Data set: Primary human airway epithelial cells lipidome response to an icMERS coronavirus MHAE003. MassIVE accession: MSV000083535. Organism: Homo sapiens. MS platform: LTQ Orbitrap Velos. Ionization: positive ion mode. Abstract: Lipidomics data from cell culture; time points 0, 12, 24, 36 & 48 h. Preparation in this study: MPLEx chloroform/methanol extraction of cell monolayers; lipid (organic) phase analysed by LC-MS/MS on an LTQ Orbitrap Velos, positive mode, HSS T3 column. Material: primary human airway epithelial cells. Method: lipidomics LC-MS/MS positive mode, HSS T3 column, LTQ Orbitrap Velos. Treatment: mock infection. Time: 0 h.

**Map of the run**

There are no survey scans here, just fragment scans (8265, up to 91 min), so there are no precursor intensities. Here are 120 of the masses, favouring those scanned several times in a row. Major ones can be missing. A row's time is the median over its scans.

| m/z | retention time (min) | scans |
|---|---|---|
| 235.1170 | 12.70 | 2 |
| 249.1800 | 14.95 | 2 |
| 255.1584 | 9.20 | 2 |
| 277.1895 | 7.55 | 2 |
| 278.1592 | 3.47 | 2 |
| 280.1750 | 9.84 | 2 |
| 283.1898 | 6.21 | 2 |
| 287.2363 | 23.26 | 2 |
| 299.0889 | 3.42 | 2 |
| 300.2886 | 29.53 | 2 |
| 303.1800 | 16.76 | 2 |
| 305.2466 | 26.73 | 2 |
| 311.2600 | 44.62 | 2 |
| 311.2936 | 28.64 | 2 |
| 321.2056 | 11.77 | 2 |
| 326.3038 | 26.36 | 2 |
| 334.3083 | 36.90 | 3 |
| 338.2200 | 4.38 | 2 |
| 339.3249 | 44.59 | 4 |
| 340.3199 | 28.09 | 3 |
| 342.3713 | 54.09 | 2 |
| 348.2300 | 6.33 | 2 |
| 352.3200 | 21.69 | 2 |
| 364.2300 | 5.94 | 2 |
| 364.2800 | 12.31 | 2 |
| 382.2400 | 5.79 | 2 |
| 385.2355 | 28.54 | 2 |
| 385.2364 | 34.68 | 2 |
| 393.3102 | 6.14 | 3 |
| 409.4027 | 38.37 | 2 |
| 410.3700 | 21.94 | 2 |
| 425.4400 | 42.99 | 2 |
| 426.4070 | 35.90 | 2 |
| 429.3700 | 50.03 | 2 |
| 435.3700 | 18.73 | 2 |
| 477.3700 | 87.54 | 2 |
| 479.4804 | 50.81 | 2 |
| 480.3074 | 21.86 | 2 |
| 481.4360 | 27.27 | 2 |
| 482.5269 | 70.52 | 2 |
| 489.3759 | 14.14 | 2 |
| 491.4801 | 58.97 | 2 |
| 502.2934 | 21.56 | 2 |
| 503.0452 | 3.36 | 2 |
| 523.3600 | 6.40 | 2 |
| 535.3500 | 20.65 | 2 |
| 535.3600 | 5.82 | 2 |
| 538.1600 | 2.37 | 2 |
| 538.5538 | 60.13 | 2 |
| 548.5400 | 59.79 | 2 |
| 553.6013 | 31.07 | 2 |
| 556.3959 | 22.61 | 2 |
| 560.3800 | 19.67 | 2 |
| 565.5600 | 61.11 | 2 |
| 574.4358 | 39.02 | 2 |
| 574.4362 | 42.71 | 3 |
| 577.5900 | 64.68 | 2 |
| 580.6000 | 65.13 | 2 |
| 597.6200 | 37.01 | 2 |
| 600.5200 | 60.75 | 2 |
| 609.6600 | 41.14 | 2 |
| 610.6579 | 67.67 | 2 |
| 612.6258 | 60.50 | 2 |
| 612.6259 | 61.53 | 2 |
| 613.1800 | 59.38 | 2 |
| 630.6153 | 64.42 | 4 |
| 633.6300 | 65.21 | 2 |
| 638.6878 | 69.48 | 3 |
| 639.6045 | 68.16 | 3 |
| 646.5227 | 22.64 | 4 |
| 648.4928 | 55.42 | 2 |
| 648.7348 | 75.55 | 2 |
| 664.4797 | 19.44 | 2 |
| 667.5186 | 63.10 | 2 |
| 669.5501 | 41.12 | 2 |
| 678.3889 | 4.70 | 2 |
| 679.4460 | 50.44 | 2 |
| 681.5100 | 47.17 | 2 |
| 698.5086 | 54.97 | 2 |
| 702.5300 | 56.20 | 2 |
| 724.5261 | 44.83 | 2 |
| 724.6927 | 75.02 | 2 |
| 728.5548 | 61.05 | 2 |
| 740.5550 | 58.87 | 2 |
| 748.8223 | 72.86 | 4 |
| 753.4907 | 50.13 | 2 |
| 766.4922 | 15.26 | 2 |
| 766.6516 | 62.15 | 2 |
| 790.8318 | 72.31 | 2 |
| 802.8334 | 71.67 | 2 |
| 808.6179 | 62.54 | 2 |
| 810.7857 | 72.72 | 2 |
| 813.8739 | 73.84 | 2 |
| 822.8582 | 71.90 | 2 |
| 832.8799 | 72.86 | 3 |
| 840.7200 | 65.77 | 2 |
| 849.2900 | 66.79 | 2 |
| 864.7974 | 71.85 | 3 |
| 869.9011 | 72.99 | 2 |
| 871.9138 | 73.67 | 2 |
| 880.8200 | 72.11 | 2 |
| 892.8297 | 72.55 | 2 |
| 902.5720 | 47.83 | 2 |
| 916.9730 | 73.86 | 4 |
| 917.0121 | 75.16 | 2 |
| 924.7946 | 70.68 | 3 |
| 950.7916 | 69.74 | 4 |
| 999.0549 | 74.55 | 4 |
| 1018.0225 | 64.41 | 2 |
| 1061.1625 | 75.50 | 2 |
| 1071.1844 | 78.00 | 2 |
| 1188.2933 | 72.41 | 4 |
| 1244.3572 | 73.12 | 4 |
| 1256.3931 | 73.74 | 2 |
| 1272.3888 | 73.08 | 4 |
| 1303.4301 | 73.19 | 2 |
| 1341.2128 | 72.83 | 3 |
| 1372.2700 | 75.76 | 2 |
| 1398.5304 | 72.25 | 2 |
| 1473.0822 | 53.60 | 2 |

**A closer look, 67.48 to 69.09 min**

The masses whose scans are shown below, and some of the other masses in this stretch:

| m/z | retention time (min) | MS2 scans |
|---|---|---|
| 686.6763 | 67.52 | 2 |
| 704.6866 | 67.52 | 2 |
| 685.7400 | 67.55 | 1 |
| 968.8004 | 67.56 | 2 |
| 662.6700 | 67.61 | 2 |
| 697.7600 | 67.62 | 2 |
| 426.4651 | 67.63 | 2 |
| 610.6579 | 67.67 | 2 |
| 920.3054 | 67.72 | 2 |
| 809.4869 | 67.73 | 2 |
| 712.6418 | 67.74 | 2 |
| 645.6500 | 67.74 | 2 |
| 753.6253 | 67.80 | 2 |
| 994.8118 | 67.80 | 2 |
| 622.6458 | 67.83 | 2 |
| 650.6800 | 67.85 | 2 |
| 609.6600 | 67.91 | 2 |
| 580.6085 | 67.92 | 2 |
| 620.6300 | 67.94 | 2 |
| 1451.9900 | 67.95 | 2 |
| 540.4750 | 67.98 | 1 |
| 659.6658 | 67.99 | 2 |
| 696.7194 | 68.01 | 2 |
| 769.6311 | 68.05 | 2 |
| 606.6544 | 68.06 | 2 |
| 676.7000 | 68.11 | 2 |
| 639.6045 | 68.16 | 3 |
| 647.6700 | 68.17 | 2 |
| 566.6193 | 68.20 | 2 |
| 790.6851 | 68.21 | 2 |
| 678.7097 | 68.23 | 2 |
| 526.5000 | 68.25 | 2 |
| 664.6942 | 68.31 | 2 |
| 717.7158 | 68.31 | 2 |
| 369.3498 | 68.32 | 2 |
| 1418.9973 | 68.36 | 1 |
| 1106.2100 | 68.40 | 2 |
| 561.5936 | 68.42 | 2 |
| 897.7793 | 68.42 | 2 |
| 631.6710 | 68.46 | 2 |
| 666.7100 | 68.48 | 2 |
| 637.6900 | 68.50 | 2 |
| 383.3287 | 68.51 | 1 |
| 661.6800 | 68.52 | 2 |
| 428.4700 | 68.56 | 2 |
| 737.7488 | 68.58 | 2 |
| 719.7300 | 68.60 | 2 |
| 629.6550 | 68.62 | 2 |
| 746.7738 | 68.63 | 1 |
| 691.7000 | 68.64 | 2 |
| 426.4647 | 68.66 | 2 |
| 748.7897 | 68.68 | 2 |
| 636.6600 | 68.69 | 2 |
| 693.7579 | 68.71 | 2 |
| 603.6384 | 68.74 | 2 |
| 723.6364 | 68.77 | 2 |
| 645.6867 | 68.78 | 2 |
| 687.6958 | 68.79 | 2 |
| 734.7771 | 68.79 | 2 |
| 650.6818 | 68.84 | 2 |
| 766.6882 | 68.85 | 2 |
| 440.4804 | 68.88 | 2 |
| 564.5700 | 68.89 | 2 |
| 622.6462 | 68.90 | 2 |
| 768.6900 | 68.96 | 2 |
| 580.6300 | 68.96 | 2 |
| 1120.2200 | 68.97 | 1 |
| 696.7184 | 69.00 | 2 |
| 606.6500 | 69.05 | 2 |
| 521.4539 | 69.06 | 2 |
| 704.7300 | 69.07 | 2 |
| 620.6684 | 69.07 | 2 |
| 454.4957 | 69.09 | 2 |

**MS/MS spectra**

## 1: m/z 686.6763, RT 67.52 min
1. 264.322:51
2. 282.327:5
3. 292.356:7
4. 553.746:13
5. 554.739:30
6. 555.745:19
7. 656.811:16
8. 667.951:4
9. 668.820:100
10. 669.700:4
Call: Reads as inorganic or metal-containing ion. Estimated probability 0.65.

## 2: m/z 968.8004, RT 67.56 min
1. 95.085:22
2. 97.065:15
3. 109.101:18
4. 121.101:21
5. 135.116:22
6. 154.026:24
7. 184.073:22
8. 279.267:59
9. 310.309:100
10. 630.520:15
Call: C57H111NO8P+; most likely C57H110NO8P as [M+H]+. No structure assigned. Estimated probability 0.76.
Chance of each structure for C57H110NO8P [M+H]+: 10% CCCCCCCCC=CCCCCCCCC(=O)OC(COC=CCCCCCCCCCCCCCC)COP(=O)(O)OCCNC(=O)CCCCCCCCCCCCCCCCC | 90% not listed
Annotated peaks: 630.520: C36H73NO5P+ | 310.309: C20H40NO+ | 279.267: C19H35O+ | 184.073: C5H15NO4P+ | 154.026: C3H9NO4P+ | 135.116: C10H15+ | 121.101: C9H13+ | 109.101: C8H13+ | 97.065: C6H9O+ | 95.085: C7H11+

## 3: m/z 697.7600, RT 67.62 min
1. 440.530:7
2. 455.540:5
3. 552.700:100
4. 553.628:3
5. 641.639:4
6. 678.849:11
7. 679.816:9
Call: Reads as inorganic or metal-containing ion. Estimated probability 0.65.

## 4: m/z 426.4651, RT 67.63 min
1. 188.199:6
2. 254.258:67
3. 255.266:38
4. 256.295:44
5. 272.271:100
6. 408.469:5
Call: Ion formula C28H60NO+; adduct and structure open. A better scan would help confirm this. Some main peaks are unassigned, so the spectrum may be mixed.

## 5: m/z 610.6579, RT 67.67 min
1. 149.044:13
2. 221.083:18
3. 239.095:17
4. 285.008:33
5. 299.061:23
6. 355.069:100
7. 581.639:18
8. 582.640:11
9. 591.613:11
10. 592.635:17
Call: Reads as siloxane background ion. Estimated probability 0.95.

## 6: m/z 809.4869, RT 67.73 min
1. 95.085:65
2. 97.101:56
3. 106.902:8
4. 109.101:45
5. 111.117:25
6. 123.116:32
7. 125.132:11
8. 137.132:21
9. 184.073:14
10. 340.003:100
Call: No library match. Formula: undetermined. Small ions: 137.132 C10H17+, 125.132 C9H17+, 123.116 C9H15+, 111.117 C8H15+, 109.101 C8H13+, 97.101 C7H13+, 95.085 C7H11+.

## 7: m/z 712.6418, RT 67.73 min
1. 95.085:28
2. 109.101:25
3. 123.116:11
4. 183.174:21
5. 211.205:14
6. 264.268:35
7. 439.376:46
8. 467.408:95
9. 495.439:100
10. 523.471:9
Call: Ion formula C43H86NO6+; adduct and structure open. Estimated probability 1.00. Likely class: Glycerolipids.
Annotated peaks: 523.471: C33H63O4+ | 495.439: C31H59O4+ | 467.408: C29H55O4+ | 439.376: C27H51O4+ | 264.268: C18H34N+ | 211.205: C14H27O+ | 183.174: C12H23O+ | 123.116: C9H15+ | 109.101: C8H13+ | 95.085: C7H11+

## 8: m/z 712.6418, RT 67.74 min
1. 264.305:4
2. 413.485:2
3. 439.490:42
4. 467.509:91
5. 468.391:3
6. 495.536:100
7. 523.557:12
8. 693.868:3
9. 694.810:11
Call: Ion formula C43H86NO6+; adduct and structure open. A better scan would help confirm this.

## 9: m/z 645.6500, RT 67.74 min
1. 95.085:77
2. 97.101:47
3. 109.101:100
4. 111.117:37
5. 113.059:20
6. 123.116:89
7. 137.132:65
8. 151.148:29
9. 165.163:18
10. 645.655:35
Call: Ion formula probably C44H85O2+. Estimated probability 0.64.
Annotated peaks: 645.655: C44H85O2+ precursor | 165.163: C12H21+ | 151.148: C11H19+ | 137.132: C10H17+ | 123.116: C9H15+ | 113.059: C6H9O2+ | 111.117: C8H15+ | 109.101: C8H13+ | 97.101: C7H13+ | 95.085: C7H11+

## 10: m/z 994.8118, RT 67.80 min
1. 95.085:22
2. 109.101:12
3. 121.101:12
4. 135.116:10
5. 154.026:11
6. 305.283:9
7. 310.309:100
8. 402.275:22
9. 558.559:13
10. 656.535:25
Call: C59H113NO8P+; most likely C59H112NO8P as [M+H]+. No structure assigned. Estimated probability 0.77.
Annotated peaks: 656.535: C38H75NO5P+ | 558.559: C38H72NO+ | 402.275: C21H41NO4P+ | 310.309: C20H40NO+ | 305.283: C21H37O+ | 154.026: C3H9NO4P+ | 135.116: C10H15+ | 121.101: C9H13+ | 109.101: C8H13+ | 95.085: C7H11+

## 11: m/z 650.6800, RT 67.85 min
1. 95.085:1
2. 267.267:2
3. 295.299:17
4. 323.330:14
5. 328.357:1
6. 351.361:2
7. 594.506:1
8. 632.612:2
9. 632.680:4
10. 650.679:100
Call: Ion formula probably C43H88NO2+. Estimated probability 0.68.
Annotated peaks: 650.679: C43H88NO2+ precursor | 351.361: C24H47O+ | 328.357: C21H46NO+ | 323.330: C22H43O+ | 295.299: C20H39O+ | 267.267: C18H35O+ | 95.085: C7H11+

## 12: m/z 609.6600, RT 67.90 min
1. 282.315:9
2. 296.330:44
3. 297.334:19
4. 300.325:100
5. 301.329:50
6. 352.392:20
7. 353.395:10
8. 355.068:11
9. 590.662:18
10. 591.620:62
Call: Reads as inorganic or metal-containing ion. A better scan would help confirm this. Estimated probability 0.77.

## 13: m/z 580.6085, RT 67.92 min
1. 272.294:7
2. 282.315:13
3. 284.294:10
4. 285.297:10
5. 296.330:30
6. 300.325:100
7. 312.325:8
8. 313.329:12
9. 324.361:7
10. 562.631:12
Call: Reads as inorganic or metal-containing ion. A better scan would help confirm this. Estimated probability 0.74.

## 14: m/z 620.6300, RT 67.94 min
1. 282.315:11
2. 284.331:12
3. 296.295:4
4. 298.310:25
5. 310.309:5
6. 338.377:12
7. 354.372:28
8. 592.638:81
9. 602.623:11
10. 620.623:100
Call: Reads as inorganic or metal-containing ion. A better scan would help confirm this. Estimated probability 0.77.

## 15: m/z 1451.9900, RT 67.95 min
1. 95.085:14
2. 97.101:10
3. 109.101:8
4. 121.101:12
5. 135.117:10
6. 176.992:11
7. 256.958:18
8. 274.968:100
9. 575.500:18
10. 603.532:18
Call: C79H146NaO17P2+; most likely C79H146O17P2 as [M+Na]+. No structure assigned. Estimated probability 0.76. Likely class: Glycerophospholipids.
Annotated peaks: 274.968: C3H10NaO9P2+ | 256.958: C3H8NaO8P2+ | 176.992: C3H7NaO5P+ | 135.117: C10H15+ | 121.101: C9H13+ | 109.101: C8H13+ | 97.101: C7H13+ | 95.085: C7H11+

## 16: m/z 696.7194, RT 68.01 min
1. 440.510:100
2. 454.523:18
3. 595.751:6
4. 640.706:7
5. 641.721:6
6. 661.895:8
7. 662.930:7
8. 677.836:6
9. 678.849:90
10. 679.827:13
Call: Reads as inorganic or metal-containing ion. Estimated probability 0.65.

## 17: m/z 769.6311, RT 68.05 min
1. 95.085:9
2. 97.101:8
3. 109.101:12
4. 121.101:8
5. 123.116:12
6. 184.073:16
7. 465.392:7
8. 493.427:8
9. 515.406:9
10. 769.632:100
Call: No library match. Formula: undetermined. Small ions: 123.116 C9H15+, 121.101 C9H13+, 109.101 C8H13+, 97.101 C7H13+, 95.085 C7H11+.

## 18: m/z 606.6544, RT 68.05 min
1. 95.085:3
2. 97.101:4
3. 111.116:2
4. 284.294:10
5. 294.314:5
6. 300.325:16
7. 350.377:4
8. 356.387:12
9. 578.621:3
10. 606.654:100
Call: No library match. Candidate ion formulas, none certain: C41H84NO+, score 0.26. Small ions: 111.116 C8H15+, 97.101 C7H13+, 95.085 C7H11+.

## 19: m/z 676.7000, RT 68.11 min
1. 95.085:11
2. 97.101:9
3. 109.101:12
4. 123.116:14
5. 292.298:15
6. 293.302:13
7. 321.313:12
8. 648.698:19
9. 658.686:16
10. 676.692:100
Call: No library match. Formula: undetermined. Small ions: 123.116 C9H15+, 109.101 C8H13+, 97.101 C7H13+, 95.085 C7H11+.

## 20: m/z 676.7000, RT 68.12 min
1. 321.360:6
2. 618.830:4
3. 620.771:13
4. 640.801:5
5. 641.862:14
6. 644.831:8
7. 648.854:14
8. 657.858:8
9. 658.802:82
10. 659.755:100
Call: Reads as inorganic or metal-containing ion. Estimated probability 0.65.

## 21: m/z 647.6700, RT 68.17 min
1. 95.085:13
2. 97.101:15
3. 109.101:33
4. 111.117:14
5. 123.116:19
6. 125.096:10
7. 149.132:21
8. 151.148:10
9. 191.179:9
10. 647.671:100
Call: C44H87O2+; most likely C44H86O2 as [M+H]+. No structure assigned. Estimated probability 0.80.
Annotated peaks: 647.671: C44H87O2+ precursor | 191.179: C14H23+ | 151.148: C11H19+ | 149.132: C11H17+ | 125.096: C8H13O+ | 123.116: C9H15+ | 111.117: C8H15+ | 109.101: C8H13+ | 97.101: C7H13+ | 95.085: C7H11+

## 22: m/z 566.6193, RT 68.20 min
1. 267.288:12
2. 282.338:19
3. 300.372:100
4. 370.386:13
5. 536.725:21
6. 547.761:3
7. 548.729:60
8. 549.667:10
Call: Reads as inorganic or metal-containing ion. A better scan would help confirm this. Estimated probability 0.68.

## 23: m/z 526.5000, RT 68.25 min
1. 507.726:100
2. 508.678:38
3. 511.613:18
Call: Reads as inorganic or metal-containing ion. Estimated probability 0.80.

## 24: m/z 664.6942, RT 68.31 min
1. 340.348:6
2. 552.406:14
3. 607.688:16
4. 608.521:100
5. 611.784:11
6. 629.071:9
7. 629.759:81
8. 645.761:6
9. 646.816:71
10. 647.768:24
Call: Ion formula probably C44H90NO2+. A better scan would help confirm this. Some main peaks are unassigned, so the spectrum may be mixed.

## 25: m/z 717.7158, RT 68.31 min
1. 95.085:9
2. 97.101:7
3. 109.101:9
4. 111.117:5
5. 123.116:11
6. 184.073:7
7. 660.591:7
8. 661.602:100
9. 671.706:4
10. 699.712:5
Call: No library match. Formula: undetermined. Small ions: 123.116 C9H15+, 109.101 C8H13+, 97.101 C7H13+, 95.085 C7H11+.

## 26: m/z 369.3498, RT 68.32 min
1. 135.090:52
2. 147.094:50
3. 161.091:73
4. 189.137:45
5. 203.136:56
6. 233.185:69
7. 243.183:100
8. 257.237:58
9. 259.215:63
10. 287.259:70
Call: Ion formula C27H45+; adduct and structure open. A better scan would help confirm this. Some main peaks are unassigned, so the spectrum may be mixed.

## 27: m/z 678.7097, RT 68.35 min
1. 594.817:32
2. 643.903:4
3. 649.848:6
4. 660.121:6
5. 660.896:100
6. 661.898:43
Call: Reads as inorganic or metal-containing ion. A better scan would help confirm this. Estimated probability 0.76.

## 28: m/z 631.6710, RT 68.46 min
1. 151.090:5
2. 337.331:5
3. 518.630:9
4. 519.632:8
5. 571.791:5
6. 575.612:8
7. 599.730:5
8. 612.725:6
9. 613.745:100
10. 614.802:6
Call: Reads as inorganic or metal-containing ion. Estimated probability 0.65.

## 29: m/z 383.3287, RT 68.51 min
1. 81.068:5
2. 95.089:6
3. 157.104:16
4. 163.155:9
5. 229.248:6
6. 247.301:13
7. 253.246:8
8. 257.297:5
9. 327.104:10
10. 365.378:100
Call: Ion formula probably C27H43O+. This spectrum alone may not be enough to confirm it.

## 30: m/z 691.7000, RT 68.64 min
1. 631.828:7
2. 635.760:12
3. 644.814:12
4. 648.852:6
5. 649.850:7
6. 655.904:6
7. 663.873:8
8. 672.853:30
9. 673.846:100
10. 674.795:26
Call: Reads as inorganic or metal-containing ion. Estimated probability 0.65.

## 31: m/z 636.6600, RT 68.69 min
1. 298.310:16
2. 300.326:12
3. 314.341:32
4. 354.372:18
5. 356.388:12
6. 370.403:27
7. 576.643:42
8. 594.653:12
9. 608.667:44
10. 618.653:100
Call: C42H86NO2+; most likely C42H85NO2 as [M+H]+. No structure assigned. Estimated probability 0.94.
Annotated peaks: 618.653: C42H84NO+ (H2O lost) | 608.667: C41H86NO+ (CO lost) | 594.653: C40H84NO+ (C2H2O lost) | 576.643: C40H82N+ (C2H4O2 lost) | 370.403: C24H52NO+ | 356.388: C23H50NO+ | 354.372: C23H48NO+ | 314.341: C20H44NO+ | 300.326: C19H42NO+ | 298.310: C19H40NO+

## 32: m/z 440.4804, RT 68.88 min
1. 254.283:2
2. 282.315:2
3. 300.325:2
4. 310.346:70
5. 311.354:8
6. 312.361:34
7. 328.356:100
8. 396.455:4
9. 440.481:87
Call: Ion formula C29H62NO+; adduct and structure open. Estimated probability 1.00.
Annotated peaks: 440.481: C29H62NO+ precursor | 328.356: C21H46NO+ | 312.361: C21H46N+ | 310.346: C21H44N+

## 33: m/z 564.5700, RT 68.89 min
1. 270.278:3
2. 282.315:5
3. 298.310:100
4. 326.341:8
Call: Ion formula C37H74NO2+; adduct and structure open. Estimated probability 0.98.
Annotated peaks: 326.341: C21H44NO+ | 298.310: C19H40NO+ | 282.315: C19H40N+

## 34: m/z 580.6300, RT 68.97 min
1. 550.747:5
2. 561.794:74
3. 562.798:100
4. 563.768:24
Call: Reads as inorganic or metal-containing ion. Estimated probability 0.65.

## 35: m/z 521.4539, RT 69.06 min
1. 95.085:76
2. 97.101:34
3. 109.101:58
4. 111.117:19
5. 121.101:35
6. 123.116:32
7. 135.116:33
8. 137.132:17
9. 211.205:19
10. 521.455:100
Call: Ion formula C33H61O4+; adduct and structure open. Estimated probability 1.00. Likely class: Glycerolipids.
Annotated peaks: 521.455: C33H61O4+ precursor | 211.205: C14H27O+ | 137.132: C10H17+ | 135.116: C10H15+ | 123.116: C9H15+ | 121.101: C9H13+ | 111.117: C8H15+ | 109.101: C8H13+ | 97.101: C7H13+ | 95.085: C7H11+

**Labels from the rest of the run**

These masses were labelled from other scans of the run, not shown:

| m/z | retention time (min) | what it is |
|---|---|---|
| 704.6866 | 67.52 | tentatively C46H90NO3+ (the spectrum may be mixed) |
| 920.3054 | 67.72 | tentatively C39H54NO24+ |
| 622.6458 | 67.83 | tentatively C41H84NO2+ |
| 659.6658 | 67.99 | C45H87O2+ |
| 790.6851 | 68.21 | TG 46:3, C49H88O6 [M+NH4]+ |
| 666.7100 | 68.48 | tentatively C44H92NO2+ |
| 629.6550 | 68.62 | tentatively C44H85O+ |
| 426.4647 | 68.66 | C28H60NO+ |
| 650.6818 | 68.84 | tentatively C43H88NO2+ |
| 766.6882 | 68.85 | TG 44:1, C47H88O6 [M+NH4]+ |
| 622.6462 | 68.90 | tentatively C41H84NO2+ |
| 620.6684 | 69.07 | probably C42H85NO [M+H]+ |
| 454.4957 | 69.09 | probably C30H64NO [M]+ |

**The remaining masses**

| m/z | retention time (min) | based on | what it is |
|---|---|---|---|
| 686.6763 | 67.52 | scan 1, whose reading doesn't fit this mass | no label |
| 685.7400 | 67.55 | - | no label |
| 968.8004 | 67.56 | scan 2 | probably C57H110NO8P [M+H]+ |
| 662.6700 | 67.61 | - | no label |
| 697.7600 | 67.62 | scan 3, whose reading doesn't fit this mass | no label |
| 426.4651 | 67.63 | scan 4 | probably C28H60NO+ (the spectrum may be mixed) |
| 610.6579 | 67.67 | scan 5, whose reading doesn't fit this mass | no label |
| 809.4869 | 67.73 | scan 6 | no label |
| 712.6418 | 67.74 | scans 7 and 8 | C43H86NO6+ |
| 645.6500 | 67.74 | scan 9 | tentatively C44H85O2+ |
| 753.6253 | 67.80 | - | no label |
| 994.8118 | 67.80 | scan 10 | probably C59H112NO8P [M+H]+ |
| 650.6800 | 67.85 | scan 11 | tentatively C43H88NO2+ |
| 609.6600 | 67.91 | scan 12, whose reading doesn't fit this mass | no label |
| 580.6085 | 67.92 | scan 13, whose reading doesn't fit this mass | no label |
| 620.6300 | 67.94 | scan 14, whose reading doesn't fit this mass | no label |
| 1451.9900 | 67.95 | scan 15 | probably C79H146O17P2 [M+Na]+ |
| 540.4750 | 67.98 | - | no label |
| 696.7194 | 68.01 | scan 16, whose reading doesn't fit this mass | no label |
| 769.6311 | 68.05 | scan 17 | no label |
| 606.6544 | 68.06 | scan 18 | no label |
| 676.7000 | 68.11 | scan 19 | no label |
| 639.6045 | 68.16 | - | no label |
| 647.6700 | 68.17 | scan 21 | probably C44H86O2 [M+H]+ |
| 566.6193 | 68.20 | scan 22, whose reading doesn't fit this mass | no label |
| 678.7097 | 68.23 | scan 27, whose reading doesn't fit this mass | no label |
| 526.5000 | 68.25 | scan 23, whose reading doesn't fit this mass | no label |
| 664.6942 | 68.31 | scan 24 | tentatively C44H90NO2+ (the spectrum may be mixed) |
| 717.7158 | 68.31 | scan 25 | no label |
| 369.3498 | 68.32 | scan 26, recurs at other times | probably C27H45+ (the spectrum may be mixed) (perhaps background, or a peak's tail) |
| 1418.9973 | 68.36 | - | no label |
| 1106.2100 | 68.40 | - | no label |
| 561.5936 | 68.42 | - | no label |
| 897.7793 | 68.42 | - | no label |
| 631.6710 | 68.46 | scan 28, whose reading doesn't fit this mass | no label |
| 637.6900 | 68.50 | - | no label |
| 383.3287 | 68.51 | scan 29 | tentatively C27H43O+ |
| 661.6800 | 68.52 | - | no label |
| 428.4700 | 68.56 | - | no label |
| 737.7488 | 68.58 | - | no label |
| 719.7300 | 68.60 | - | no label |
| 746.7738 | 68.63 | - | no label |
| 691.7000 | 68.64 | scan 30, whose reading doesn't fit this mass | no label |
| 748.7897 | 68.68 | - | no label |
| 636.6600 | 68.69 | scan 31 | probably C42H85NO2 [M+H]+ |
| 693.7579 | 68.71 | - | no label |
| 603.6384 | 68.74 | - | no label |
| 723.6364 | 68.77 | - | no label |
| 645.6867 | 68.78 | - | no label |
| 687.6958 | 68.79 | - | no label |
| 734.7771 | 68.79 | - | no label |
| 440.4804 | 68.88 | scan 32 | C29H62NO+ |
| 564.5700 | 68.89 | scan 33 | C37H74NO2+ |
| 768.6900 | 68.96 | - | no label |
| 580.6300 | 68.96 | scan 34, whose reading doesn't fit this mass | no label |
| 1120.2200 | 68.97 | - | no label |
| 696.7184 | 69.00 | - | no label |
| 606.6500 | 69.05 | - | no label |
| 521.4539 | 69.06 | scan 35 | C33H61O4+ |
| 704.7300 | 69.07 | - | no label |